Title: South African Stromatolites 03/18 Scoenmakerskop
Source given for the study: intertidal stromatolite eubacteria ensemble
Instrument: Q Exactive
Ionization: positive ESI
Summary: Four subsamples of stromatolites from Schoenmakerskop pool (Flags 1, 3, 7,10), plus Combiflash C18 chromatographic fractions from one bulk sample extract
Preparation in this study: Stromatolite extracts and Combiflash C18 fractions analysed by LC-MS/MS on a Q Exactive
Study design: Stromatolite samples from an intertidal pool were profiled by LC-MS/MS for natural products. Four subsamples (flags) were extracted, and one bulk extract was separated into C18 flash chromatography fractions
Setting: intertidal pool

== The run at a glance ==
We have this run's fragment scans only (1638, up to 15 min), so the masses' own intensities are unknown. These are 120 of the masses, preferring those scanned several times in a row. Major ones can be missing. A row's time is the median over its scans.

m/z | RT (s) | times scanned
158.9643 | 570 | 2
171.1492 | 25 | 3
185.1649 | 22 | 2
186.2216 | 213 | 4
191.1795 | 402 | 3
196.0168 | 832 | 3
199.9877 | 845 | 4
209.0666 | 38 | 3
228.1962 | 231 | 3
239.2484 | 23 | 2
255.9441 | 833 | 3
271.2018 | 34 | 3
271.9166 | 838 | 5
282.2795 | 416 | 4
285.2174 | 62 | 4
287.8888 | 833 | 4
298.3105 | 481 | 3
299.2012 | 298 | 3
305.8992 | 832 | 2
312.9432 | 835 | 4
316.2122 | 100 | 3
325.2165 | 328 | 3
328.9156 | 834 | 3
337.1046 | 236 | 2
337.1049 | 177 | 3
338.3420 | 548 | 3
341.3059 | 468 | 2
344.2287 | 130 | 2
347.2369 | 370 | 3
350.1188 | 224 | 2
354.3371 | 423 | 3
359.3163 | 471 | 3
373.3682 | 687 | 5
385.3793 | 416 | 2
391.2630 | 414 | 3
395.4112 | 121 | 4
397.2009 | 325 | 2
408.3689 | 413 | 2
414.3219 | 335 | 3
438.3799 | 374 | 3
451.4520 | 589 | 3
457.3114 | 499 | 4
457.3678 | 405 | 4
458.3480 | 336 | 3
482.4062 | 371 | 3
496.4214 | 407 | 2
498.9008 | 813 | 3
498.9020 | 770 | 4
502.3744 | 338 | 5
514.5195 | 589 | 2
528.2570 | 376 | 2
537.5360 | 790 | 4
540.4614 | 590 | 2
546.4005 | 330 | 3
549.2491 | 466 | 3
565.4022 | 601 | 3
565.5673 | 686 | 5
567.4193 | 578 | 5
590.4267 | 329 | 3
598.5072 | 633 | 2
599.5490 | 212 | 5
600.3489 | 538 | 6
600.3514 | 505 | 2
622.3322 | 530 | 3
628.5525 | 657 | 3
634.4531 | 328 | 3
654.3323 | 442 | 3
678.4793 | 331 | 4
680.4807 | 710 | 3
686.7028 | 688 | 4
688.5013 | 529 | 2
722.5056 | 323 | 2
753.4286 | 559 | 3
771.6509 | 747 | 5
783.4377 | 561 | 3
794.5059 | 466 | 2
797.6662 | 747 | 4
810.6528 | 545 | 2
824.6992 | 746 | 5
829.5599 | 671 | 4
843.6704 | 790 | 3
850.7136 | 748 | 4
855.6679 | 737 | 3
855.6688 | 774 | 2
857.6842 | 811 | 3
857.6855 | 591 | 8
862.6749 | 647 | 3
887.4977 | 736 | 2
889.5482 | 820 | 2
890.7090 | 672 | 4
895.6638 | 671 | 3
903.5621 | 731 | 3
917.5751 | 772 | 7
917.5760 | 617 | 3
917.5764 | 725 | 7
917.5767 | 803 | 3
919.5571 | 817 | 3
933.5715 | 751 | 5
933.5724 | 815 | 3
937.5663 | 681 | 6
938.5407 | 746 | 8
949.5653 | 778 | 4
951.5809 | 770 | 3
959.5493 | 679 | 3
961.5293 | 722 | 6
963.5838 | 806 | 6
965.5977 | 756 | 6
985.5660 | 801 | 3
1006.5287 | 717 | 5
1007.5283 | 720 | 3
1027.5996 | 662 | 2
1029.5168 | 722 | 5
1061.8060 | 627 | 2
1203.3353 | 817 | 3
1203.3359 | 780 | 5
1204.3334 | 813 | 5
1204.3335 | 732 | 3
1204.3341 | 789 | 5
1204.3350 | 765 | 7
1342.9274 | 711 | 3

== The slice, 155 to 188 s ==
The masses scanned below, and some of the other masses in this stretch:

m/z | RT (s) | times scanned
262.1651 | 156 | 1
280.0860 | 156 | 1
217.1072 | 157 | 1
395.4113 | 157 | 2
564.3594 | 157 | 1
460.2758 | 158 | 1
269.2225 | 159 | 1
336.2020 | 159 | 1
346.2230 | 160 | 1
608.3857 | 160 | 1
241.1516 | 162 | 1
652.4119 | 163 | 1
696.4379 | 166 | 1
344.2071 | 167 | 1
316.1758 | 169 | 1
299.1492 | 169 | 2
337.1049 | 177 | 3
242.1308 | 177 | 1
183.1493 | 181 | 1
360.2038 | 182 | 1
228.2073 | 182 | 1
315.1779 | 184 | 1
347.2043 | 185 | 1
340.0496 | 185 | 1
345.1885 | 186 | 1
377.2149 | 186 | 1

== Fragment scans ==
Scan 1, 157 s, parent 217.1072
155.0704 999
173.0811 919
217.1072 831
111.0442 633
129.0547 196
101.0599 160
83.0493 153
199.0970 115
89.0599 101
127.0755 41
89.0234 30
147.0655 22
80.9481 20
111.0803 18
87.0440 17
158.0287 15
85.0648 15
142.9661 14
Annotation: [M+H]+ of C10H16O5; best candidate, uncertain: Lactone G (AA-DEG), O=C1CCCCC(=O)OCCOCCO1.
Chance of each structure for C10H16O5 [M+H]+:
- Lactone G (AA-DEG), O=C1CCCCC(=O)OCCOCCO1 (62%)
- other (38%)
Peak assignments:
- m/z 217.1072 C10H17O5+ precursor
- m/z 199.0970 C10H15O4+ (H2O lost)
- m/z 173.0811 C8H13O4+ (C2H4O lost)
- m/z 155.0704 C8H11O3+ (C2H6O2 lost)
- m/z 129.0547 C6H9O3+ (C4H8O2 lost)
- m/z 127.0755 C7H11O2+ (C3H6O3 lost)
- m/z 111.0442 C6H7O2+
- m/z 101.0599 C5H9O2+
- m/z 89.0599 C4H9O2+
- m/z 83.0493 C5H7O+

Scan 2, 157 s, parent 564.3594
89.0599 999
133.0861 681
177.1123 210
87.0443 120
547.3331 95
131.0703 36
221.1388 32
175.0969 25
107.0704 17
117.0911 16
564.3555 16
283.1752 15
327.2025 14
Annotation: [M+NH4]+, C24H50O13, OCCOCCOCCOCCOCCOCCOCCOCCOCCOCCOCCOCCO, dodecaethylene glycol [level 2].
Peak assignments:
- m/z 564.3555 C24H54NO13+ precursor
- m/z 547.3331 C24H51O13+ (NH3 lost)
- m/z 221.1388 C10H21O5+ from *CCOCCOCCOCCOCCO
- m/z 177.1123 C8H17O4+ from *CCOCCOCCOCCO
- m/z 175.0969 C8H15O4+
- m/z 133.0861 C6H13O3+ from *CCOCCOCCO
- m/z 131.0703 C6H11O3+
- m/z 117.0911 C6H13O2+
- m/z 89.0599 C4H9O2+ from *CCOCCO
- m/z 87.0443 C4H7O2+

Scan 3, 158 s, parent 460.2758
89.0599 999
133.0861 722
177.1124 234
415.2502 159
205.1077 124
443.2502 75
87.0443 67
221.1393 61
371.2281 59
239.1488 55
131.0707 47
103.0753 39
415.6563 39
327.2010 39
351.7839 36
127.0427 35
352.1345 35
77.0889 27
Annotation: C19H42NO11+; most likely C19H38O11 as [M+NH4]+. No structure assigned. Likely class: Carboxylic acids and derivatives.
Chance of each structure for C19H38O11 [M+NH4]+:
- O=COCCOCCOCCOCCOCCOCCOCCOCCOCCO (in silico) (18%)
- O=C(O)CCOCCOCCOCCOCCOCCOCCOCCOCCO (12%)
- other (70%)
Peak assignments:
- m/z 443.2502 C19H39O11+ (NH3 lost)
- m/z 371.2281 C16H35O9+ (C3H7NO2 lost)
- m/z 239.1488 C10H23O6+
- m/z 221.1393 C10H21O5+
- m/z 205.1077 C9H17O5+
- m/z 177.1124 C8H17O4+
- m/z 133.0861 C6H13O3+
- m/z 131.0707 C6H11O3+
- m/z 89.0599 C4H9O2+
- m/z 87.0443 C4H7O2+

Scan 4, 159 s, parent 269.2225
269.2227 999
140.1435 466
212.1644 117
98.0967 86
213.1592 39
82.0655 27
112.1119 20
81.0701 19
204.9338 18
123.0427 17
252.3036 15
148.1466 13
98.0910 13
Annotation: The ion is C15H29N2O2+.
Peak assignments:
- m/z 269.2227 C15H29N2O2+ precursor
- m/z 213.1592 C11H21N2O2+ (C4H8 lost)
- m/z 212.1644 C12H22NO2+ (C3H7N lost)
- m/z 140.1435 C9H18N+
- m/z 112.1119 C7H14N+
- m/z 98.0967 C6H12N+
- m/z 82.0655 C5H8N+
- m/z 81.0701 C6H9+

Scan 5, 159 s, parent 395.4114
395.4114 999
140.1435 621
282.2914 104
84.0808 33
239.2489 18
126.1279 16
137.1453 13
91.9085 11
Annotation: Likely HALS: 61260-55-7, CC1(C)CC(NCCCCCCNC2CC(C)(C)NC(C)(C)C2)CC(C)(C)N1 (C24H50N4, [M+H]+).
Chance of each structure for C24H50N4 [M+H]+:
- HALS: 61260-55-7, CC1(C)CC(NCCCCCCNC2CC(C)(C)NC(C)(C)C2)CC(C)(C)N1 (74%)
- CC1NC(C)(C)CC(NCCCCCCNC2CC(C)(C)NC(C)C2C)C1C (5%)
- other (21%)
Peak assignments:
- m/z 395.4114 C24H51N4+ precursor
- m/z 282.2914 C17H36N3+
- m/z 140.1435 C9H18N+ from *C1CC(C)(C)NC(C)(C)C1
- m/z 84.0808 C5H10N+ tetrahydropyridinium (piperidine type)

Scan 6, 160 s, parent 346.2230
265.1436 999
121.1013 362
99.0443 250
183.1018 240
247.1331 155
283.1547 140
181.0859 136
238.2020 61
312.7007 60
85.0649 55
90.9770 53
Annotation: C17H32NO6+; most likely C17H28O6 as [M+NH4]+. No structure assigned.
Peak assignments:
- m/z 283.1547 C15H23O5+
- m/z 265.1436 C15H21O4+
- m/z 247.1331 C15H19O3+
- m/z 183.1018 C10H15O3+
- m/z 181.0859 C10H13O3+
- m/z 121.1013 C9H13+
- m/z 99.0443 C5H7O2+
- m/z 85.0649 C5H9O+

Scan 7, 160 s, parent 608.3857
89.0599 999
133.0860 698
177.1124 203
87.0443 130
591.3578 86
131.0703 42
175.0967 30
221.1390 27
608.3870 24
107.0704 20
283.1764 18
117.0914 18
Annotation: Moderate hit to HO-PEG13-OH, OCCOCCOCCOCCOCCOCCOCCOCCOCCOCCOCCOCCOCCO; C26H54O14 as [M+NH4]+. The formula is firmer than the structure.
Peak assignments:
- m/z 608.3870 C26H58NO14+ precursor
- m/z 221.1390 C10H21O5+
- m/z 177.1124 C8H17O4+
- m/z 133.0860 C6H13O3+
- m/z 117.0914 C6H13O2+
- m/z 89.0599 C4H9O2+
- m/z 87.0443 C4H7O2+

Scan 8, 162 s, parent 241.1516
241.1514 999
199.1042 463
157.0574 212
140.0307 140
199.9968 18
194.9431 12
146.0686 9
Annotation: Best ion formula, uncertain: C13H19F2N2+.
Chance of each structure for C13H18F2N2 [M+H]+:
- 2,6-difluoro-N,N-di(propan-2-yl)benzenecarboximidamide, CC(C)N(C(=N)c1c(F)cccc1F)C(C)C (27%)
- 3,4-difluoro-N,N-di(propan-2-yl)benzenecarboximidamide, CC(C)N(C(=N)c1ccc(F)c(F)c1)C(C)C (5%)
- other (68%)
Peak assignments:
- m/z 241.1514 C13H19F2N2+ precursor
- m/z 199.1042 C10H13F2N2+ (C3H6 lost)
- m/z 157.0574 C7H7F2N2+ (C6H12 lost)
- m/z 140.0307 C7H4F2N+

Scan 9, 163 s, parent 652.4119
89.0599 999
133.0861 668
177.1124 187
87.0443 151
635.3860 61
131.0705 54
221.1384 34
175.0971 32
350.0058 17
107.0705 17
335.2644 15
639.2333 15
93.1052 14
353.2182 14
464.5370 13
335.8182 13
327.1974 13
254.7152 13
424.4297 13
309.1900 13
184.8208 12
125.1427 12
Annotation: C28H58O15, [M+NH4]+: HO-PEG14-OH or an isomer (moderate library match). OCCOCCOCCOCCOCCOCCOCCOCCOCCOCCOCCOCCOCCOCCO.
Peak assignments:
- m/z 635.3860 C28H59O15+ (NH3 lost)
- m/z 353.2182 C16H33O8+
- m/z 221.1384 C10H21O5+
- m/z 177.1124 C8H17O4+
- m/z 175.0971 C8H15O4+
- m/z 133.0861 C6H13O3+
- m/z 131.0705 C6H11O3+
- m/z 89.0599 C4H9O2+
- m/z 87.0443 C4H7O2+

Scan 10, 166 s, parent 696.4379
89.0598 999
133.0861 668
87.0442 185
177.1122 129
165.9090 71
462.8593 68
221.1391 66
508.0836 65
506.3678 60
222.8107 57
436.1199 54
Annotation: Likely HO-PEG15-OH, OCCOCCOCCOCCOCCOCCOCCOCCOCCOCCOCCOCCOCCOCCOCCO (C30H62O16, [M+NH4]+). Likely class: Organooxygen compounds.
Chance of each structure for C30H62O16 [M+NH4]+:
- HO-PEG15-OH, OCCOCCOCCOCCOCCOCCOCCOCCOCCOCCOCCOCCOCCOCCOCCO (87%)
- other (13%)
Peak assignments:
- m/z 221.1391 C10H21O5+ from *CCOCCOCCOCCOCCO
- m/z 177.1122 C8H17O4+ from *CCOCCOCCOCCO
- m/z 133.0861 C6H13O3+ from *CCOCCOCCO
- m/z 89.0598 C4H9O2+ from *CCOCCO
- m/z 87.0442 C4H7O2+

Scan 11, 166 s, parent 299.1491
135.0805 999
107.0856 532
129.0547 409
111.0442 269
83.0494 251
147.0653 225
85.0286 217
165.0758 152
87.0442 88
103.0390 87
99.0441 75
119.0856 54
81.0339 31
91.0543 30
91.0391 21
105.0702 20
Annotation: C15H23O6+; most likely C15H22O6 as [M+H]+. No structure assigned.
Chance of each structure for C15H22O6 [M+H]+:
- Cc1ccc(C2OCC(O)C(C(O)C(O)CO)O2)cc1C (17%)
- Cc1ccc(C2OC(CO)C(O)C(C(O)CO)O2)cc1C (8%)
- Cc1ccc(C2OCC(O)C(C(O)C(O)CO)O2)c(C)c1 (6%)
- other (69%)
Peak assignments:
- m/z 165.0758 C6H13O5+
- m/z 147.0653 C6H11O4+
- m/z 135.0805 C9H11O+
- m/z 129.0547 C6H9O3+
- m/z 119.0856 C9H11+
- m/z 111.0442 C6H7O2+
- m/z 107.0856 C8H11+
- m/z 103.0390 C4H7O3+
- m/z 99.0441 C5H7O2+
- m/z 87.0442 C4H7O2+
- m/z 85.0286 C4H5O2+
- m/z 83.0494 C5H7O+

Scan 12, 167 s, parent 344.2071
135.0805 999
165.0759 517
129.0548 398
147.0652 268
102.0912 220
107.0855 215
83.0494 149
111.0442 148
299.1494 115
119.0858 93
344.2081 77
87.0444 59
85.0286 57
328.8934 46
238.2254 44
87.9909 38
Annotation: Best ion formula, uncertain: C17H30NO6+.
Peak assignments:
- m/z 344.2081 C17H30NO6+ precursor
- m/z 299.1494 C15H23O6+ (C2H7N lost)
- m/z 165.0759 C6H13O5+
- m/z 147.0652 C6H11O4+
- m/z 135.0805 C9H11O+
- m/z 129.0548 C6H9O3+
- m/z 119.0858 C9H11+
- m/z 111.0442 C6H7O2+
- m/z 107.0855 C8H11+
- m/z 87.0444 C4H7O2+
- m/z 85.0286 C4H5O2+
- m/z 83.0494 C5H7O+

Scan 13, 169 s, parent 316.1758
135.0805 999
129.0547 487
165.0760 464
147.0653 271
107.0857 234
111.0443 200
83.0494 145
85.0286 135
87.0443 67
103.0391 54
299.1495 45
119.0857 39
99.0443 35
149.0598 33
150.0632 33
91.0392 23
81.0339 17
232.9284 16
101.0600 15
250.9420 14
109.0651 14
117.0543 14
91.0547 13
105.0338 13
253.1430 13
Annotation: Elutes with scan 11, and the two masses fit one molecule, C15H22O6, as [M+H]+ there and [M+NH4]+ here. That would make the ion C15H26NO6+.
Peak assignments:
- m/z 299.1495 C15H23O6+ (NH3 lost)
- m/z 165.0760 C6H13O5+
- m/z 147.0653 C6H11O4+
- m/z 135.0805 C9H11O+
- m/z 129.0547 C6H9O3+
- m/z 111.0443 C6H7O2+
- m/z 107.0857 C8H11+
- m/z 103.0391 C4H7O3+
- m/z 87.0443 C4H7O2+
- m/z 85.0286 C4H5O2+
- m/z 83.0494 C5H7O+

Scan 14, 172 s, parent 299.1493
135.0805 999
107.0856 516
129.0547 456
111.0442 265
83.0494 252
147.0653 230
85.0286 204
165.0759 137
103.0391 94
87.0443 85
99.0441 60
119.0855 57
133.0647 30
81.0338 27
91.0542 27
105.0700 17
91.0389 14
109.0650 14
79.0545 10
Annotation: C15H23O6+; most likely C15H22O6 as [M+H]+. No structure assigned.
Chance of each structure for C15H22O6 [M+H]+:
- Cc1ccc(C2OCC(O)C(C(O)C(O)CO)O2)cc1C (17%)
- Cc1ccc(C2OC(CO)C(O)C(C(O)CO)O2)cc1C (8%)
- Cc1ccc(C2OCC(O)C(C(O)C(O)CO)O2)c(C)c1 (6%)
- other (69%)
Peak assignments:
- m/z 165.0759 C6H13O5+
- m/z 147.0653 C6H11O4+
- m/z 135.0805 C9H11O+
- m/z 129.0547 C6H9O3+
- m/z 119.0855 C9H11+
- m/z 111.0442 C6H7O2+
- m/z 107.0856 C8H11+
- m/z 103.0391 C4H7O3+
- m/z 99.0441 C5H7O2+
- m/z 87.0443 C4H7O2+
- m/z 85.0286 C4H5O2+
- m/z 83.0494 C5H7O+

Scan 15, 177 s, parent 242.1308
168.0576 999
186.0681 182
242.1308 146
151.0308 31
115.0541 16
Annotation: [M+H]+ of C13H20ClNO: threo-Dihydrobupropion, CC(NC(C)(C)C)C(O)c1cccc(Cl)c1. Likely class: Benzene and substituted derivatives.
Chance of each structure for C13H20ClNO [M+H]+:
- threo-Dihydrobupropion, CC(NC(C)(C)C)C(O)c1cccc(Cl)c1 (94%)
- other (6%)
Peak assignments:
- m/z 242.1308 C13H21ClNO+ precursor
- m/z 186.0681 C9H13ClNO+ from *NC(C)C(O)c1cccc(Cl)c1
- m/z 168.0576 C9H11ClN+ (C4H10O lost)

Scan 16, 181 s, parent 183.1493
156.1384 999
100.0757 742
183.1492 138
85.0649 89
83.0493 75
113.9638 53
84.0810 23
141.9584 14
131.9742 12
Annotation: The ion is C10H19N2O+.
Peak assignments:
- m/z 183.1492 C10H19N2O+ precursor
- m/z 156.1384 C9H18NO+ (HCN lost)
- m/z 100.0757 C5H10NO+ (C5H9N lost)
- m/z 85.0649 C5H9O+ (C5H10N2 lost)
- m/z 83.0493 C5H7O+

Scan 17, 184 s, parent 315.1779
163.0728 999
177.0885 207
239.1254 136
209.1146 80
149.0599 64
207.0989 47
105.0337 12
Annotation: The ion is C12H23N6O4+. Another ion of the same compound would help confirm this.
Peak assignments:
- m/z 239.1254 C9H15N6O2+ (C3H8O2 lost)
- m/z 209.1146 C8H13N6O+
- m/z 163.0728 C6H7N6+

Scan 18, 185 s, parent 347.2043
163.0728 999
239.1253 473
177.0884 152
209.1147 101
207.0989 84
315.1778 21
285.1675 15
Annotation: [M+H]+ of C13H26N6O5; best candidate, uncertain: COCNc1nc(N(COC)COC)nc(N(COC)COC)n1. Likely class: Triazines.
Chance of each structure for C13H26N6O5 [M+H]+:
- COCNc1nc(N(COC)COC)nc(N(COC)COC)n1 (69%)
- other (31%)
Peak assignments:
- m/z 177.0884 C7H9N6+
- m/z 163.0728 C6H7N6+

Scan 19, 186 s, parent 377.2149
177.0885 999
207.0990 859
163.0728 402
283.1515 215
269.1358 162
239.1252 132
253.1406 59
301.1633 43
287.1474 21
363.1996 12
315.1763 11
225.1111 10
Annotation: [M+H]+ of C14H28N6O6; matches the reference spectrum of COCN(CO)c1nc(N(COC)COC)nc(N(COC)COC)n1.
Peak assignments:
- m/z 287.1474 C10H19N6O4+ (C4H10O2 lost)
- m/z 283.1515 C11H19N6O3+
- m/z 253.1406 C9H21N2O6+
- m/z 207.0990 C8H11N6O+
- m/z 177.0885 C7H9N6+
- m/z 163.0728 C6H7N6+

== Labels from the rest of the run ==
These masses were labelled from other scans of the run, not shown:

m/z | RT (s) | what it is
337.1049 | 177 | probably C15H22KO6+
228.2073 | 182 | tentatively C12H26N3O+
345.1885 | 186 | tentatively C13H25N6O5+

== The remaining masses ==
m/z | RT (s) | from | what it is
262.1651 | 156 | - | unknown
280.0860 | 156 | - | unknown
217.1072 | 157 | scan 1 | tentatively Lactone G (AA-DEG), C10H16O5 [M+H]+, usually a lab contaminant
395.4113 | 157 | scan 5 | likely HALS: 61260-55-7, C24H50N4 [M+H]+, usually a lab contaminant
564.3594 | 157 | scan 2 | putatively dodecaethylene glycol, C24H50O13 [M+NH4]+, usually a lab contaminant
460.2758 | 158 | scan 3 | probably C19H38O11 [M+NH4]+
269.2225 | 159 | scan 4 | C15H29N2O2+
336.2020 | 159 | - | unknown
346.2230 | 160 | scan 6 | probably C17H28O6 [M+NH4]+
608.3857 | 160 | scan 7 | tentatively HO-PEG13-OH or an isomer, C26H54O14 [M+NH4]+, usually a lab contaminant
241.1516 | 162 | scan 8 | tentatively C13H19F2N2+
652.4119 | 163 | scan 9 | tentatively HO-PEG14-OH or an isomer, C28H58O15 [M+NH4]+, usually a lab contaminant
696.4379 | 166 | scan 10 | likely HO-PEG15-OH, C30H62O16 [M+NH4]+, usually a lab contaminant
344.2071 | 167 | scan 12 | tentatively C17H30NO6+
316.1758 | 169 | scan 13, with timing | probably [M+NH4]+ of the molecule that gives 299.1492 (C15H22O6)
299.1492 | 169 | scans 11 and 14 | probably C15H22O6 [M+H]+
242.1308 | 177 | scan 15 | threo-Dihydrobupropion, C13H20ClNO [M+H]+
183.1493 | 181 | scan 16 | C10H19N2O+
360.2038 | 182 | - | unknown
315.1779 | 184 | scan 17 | probably C12H23N6O4+
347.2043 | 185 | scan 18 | tentatively COCNc1nc(N(COC)COC)nc(N(COC)COC)n1, C13H26N6O5 [M+H]+, usually a lab contaminant
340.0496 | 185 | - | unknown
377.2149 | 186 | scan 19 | putatively COCN(CO)c1nc(N(COC)COC)nc(N(COC)COC)n1, C14H28N6O6 [M+H]+, usually a lab contaminant

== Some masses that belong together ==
- At 169 s, 2 masses probably come from one molecule, C15H22O6: 299.1492 [M+H]+ and 316.1758 [M+NH4]+.